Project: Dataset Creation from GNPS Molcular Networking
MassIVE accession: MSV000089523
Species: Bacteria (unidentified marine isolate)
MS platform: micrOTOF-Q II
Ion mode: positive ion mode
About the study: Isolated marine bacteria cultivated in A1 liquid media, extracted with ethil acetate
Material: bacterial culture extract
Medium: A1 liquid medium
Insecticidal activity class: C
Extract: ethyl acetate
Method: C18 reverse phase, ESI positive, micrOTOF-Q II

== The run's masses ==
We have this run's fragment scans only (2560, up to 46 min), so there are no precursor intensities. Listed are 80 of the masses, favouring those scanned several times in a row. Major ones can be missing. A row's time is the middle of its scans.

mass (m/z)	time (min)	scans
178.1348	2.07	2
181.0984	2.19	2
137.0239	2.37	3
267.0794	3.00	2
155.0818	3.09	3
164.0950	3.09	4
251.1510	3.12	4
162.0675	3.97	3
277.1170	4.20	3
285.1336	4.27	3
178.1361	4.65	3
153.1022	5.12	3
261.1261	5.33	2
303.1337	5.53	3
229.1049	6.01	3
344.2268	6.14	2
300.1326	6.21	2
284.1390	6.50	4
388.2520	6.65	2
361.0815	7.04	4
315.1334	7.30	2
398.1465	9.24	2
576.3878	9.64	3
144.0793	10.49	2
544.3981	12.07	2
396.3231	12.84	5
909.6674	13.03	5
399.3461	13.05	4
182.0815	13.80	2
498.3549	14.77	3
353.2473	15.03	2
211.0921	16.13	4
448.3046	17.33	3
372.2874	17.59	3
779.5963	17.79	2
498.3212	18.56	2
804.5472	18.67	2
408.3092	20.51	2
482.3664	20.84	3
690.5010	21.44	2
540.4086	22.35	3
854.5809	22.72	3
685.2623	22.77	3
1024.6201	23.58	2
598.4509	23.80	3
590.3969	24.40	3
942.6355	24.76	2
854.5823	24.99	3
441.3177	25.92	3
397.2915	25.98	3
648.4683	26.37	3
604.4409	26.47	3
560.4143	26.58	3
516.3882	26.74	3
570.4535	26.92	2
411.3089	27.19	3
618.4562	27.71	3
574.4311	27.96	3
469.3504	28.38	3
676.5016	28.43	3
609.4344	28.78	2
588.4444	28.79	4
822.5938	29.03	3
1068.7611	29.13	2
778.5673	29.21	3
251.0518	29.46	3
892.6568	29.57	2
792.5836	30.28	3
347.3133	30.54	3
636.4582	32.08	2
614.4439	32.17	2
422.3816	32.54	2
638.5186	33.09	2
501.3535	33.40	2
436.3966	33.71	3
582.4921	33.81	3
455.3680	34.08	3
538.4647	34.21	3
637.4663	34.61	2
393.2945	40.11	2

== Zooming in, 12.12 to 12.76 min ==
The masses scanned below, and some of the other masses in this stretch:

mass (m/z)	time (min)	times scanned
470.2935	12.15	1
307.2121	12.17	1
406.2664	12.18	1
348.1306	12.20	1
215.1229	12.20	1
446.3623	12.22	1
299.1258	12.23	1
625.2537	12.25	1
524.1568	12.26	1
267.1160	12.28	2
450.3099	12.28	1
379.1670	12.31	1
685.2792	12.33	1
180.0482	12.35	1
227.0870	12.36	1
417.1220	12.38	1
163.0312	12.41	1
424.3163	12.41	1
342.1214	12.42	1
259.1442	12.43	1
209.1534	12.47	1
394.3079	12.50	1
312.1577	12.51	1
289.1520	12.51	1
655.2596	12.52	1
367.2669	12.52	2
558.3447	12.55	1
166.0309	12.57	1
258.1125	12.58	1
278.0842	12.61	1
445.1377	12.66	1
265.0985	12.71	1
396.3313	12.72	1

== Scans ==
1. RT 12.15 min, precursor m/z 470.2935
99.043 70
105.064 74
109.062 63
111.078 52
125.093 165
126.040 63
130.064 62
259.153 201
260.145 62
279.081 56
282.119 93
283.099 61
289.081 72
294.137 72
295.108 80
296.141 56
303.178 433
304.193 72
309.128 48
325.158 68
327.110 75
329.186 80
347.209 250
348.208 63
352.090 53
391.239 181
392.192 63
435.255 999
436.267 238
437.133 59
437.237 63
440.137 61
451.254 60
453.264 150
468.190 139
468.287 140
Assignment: Mass differences fit NH3 to 453.264, H2O + NH3 to 435.255. Low-mass fragments fit 105.064 C3H9N2O2+.

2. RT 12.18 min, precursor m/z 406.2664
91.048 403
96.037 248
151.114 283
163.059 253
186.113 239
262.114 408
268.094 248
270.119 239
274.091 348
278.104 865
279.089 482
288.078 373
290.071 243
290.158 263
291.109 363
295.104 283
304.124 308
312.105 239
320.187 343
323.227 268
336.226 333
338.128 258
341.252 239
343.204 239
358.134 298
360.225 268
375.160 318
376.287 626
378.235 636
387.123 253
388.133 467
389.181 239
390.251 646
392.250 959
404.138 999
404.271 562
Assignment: Mass differences fit C2H4 to 378.235, C2H6O to 360.225.

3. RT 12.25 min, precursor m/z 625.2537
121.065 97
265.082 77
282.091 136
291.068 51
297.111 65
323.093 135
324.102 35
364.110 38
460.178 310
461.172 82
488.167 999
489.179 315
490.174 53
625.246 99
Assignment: C36H37N2O8+; most likely C36H36N2O8 as [M+H]+. No structure assigned.
Peak formulas, by exact mass:
  121.065 = C8H9O+
  282.091 = C20H12NO+
  297.111 = C18H17O4+
  460.178 = C27H26NO6+
  488.167 = C28H26NO7+
  489.179 = C31H25N2O4+
  490.174 = C35H24NO2+
  625.246 = C36H37N2O8+ (precursor)
Candidates for C36H36N2O8 [M+H]+, with the chance of each:
  0.11 Cannabisin D, COc1cc(C2c3cc(O)c(OC)cc3C=C(C(=O)NCCc3ccc(O)cc3)C2C(=O)NCCc2ccc(O)cc2)ccc1O
  0.05 COc1cc(C2c3cc(O)c(OC)cc3C(=CC(=O)NCCc3ccc(O)cc3)C2C(=O)NCCc2ccc(O)cc2)ccc1O
  0.03 Grossamide or its isomer, COc1cc(C2Oc3c(OC)cc(C=CC(=O)NCCc4ccc(O)cc4)cc3C2C(=O)NCCc2ccc(O)cc2)ccc1O
  0.03 COc1cc(C=C(C(=O)NCCc2ccc(O)cc2)C(=Cc2ccc(O)c(OC)c2)C(=O)NCCc2ccc(O)cc2)ccc1O
  0.78 none of these

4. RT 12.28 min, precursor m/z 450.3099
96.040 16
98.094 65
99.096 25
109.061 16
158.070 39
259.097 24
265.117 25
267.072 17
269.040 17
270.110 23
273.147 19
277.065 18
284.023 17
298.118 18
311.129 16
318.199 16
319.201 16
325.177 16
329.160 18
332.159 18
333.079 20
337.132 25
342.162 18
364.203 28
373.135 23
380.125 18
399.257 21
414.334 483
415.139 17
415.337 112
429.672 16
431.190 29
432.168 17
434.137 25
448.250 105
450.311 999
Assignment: Mass differences fit HCl to 414.334. Low-mass fragments fit 98.094 C6H12N+.

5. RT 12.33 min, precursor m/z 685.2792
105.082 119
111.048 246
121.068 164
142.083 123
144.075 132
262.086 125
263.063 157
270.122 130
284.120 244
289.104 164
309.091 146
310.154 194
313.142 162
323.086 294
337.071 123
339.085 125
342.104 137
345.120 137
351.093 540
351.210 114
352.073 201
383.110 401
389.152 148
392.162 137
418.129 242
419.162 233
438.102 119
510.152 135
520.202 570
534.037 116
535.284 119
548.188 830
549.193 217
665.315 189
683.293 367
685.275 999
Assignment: Formula C36H39F3N2O8 ([M+H]+), rings plus double bonds: 17. No structure assigned.
Peak formulas, by exact mass:
  105.082 = C4H10FN2+
  142.083 = C5H11F3N+
  685.275 = C36H40F3N2O8+ (precursor)

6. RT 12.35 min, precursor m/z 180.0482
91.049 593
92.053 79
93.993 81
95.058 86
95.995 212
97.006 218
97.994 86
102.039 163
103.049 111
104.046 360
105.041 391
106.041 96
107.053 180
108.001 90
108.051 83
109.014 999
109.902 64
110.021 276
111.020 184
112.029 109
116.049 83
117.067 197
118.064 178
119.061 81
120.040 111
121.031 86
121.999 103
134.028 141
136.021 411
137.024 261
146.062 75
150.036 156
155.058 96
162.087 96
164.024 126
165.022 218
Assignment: Mass differences fit CH2O to 150.036. Low-mass fragments fit 116.049 C8H6N+.

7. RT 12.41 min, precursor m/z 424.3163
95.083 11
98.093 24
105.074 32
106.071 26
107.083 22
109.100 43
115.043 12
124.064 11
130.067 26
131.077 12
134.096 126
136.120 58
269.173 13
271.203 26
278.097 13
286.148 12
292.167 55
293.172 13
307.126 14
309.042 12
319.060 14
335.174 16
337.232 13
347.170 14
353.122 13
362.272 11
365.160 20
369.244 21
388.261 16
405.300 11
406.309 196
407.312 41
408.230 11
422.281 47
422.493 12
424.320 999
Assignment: Tentative composition C23H42N3O4+. This spectrum alone may not be enough to confirm it.
Peak formulas, by exact mass:
  107.083 = C8H11+
  109.100 = C8H13+
  134.096 = C9H12N+
  269.173 = C15H25O4+
  271.203 = C14H27N2O3+
  337.232 = C20H33O4+ (loss of C3H9N3)
  406.309 = C23H40N3O3+ (loss of H2O)

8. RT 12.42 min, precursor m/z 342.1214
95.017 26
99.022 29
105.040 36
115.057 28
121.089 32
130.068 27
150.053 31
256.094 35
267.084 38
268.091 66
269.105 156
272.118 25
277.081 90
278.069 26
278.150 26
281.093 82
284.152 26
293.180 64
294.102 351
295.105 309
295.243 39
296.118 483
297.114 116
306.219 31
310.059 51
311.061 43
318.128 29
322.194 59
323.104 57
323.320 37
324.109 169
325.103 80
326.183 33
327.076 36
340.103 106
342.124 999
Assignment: Tentative formulas, best first: C14H21N3O5P+ 0.08. Mass differences fit H2O to 324.109.

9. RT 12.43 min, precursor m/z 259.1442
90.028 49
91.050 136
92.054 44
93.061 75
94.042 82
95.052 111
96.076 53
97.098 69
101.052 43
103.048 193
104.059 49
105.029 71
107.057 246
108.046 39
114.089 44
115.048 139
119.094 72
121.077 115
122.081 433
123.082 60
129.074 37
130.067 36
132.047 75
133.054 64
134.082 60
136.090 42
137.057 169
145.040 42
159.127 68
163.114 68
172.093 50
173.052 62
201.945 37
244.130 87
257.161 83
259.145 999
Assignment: Tentative composition C15H19N2O2+. This scan alone may not settle the call. Some main peaks are unassigned, so the spectrum may be mixed.

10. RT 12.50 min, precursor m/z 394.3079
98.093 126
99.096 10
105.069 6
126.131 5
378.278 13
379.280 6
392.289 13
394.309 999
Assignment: C27H40NO+; most likely C27H39NO as [M+H]+. No structure assigned.

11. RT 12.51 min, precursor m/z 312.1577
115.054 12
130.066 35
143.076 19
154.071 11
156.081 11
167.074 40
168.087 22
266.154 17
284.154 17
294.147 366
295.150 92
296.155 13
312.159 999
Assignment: C19H22NO3+; most likely C19H21NO3 as [M+H]+. No structure assigned.
Peak formulas, by exact mass:
  130.066 = C9H8N+
  266.154 = C18H20NO+ (loss of CH2O2)
  294.147 = C19H20NO2+ (loss of H2O)
  312.159 = C19H22NO3+ (precursor)

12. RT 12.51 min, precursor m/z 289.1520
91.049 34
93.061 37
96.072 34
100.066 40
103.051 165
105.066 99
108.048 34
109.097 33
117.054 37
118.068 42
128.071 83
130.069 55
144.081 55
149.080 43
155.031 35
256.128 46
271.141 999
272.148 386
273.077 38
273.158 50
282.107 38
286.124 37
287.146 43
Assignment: Tentative formulas, best first: C9H26N2O6P+ 0.18. Mass differences fit H2O to 271.141.

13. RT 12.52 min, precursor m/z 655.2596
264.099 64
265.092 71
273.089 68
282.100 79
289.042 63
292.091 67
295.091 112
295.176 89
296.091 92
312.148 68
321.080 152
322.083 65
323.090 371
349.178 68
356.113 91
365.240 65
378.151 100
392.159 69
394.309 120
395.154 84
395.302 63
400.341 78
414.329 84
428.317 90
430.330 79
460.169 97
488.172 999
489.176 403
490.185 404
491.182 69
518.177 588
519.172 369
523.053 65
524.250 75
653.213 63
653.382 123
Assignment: No confident match or formula.

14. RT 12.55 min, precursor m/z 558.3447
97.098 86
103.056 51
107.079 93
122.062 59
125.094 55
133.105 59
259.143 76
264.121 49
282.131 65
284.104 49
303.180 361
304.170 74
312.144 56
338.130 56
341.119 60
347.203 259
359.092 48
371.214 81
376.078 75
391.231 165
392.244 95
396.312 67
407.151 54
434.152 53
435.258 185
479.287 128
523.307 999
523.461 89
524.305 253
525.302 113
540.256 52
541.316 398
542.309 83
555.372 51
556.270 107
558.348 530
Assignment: Tentative formulas, best first: C33H44N5O3+ 0.11. Mass differences fit NH3 to 541.316, H2O + NH3 to 523.307. Low-mass fragments fit 107.079 C3H11N2O2+.

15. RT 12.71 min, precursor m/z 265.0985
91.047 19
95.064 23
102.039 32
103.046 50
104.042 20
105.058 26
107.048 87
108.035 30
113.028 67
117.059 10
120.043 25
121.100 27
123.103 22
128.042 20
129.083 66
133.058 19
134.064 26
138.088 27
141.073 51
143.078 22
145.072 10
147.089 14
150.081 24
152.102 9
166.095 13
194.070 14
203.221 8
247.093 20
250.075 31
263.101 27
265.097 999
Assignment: Mass differences fit C5H8O4 to 133.058, C6H10O5 to 103.046.

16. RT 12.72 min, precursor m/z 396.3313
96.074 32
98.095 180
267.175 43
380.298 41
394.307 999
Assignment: Tentative composition C27H42NO+.

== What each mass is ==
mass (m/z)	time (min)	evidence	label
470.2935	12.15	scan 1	unlabelled
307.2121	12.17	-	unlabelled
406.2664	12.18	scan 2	unlabelled
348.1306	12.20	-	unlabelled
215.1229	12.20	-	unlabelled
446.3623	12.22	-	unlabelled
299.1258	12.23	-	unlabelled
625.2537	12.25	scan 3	probably C36H36N2O8 [M+H]+
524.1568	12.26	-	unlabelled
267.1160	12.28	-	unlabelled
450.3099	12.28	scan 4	unlabelled
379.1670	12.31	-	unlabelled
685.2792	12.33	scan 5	probably C36H39F3N2O8 [M+H]+
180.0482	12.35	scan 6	unlabelled
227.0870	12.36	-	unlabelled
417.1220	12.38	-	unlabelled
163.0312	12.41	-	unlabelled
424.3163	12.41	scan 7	tentatively C23H42N3O4+
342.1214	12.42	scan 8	unlabelled
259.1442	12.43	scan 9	tentatively C15H19N2O2+ (the spectrum may be mixed)
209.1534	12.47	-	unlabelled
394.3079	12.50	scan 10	probably C27H39NO [M+H]+
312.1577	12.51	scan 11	probably C19H21NO3 [M+H]+
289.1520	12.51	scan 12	unlabelled
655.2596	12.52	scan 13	unlabelled
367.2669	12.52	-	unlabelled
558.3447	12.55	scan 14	unlabelled
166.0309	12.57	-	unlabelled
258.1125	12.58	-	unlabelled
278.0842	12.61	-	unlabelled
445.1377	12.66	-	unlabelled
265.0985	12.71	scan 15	unlabelled
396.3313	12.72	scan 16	tentatively C27H42NO+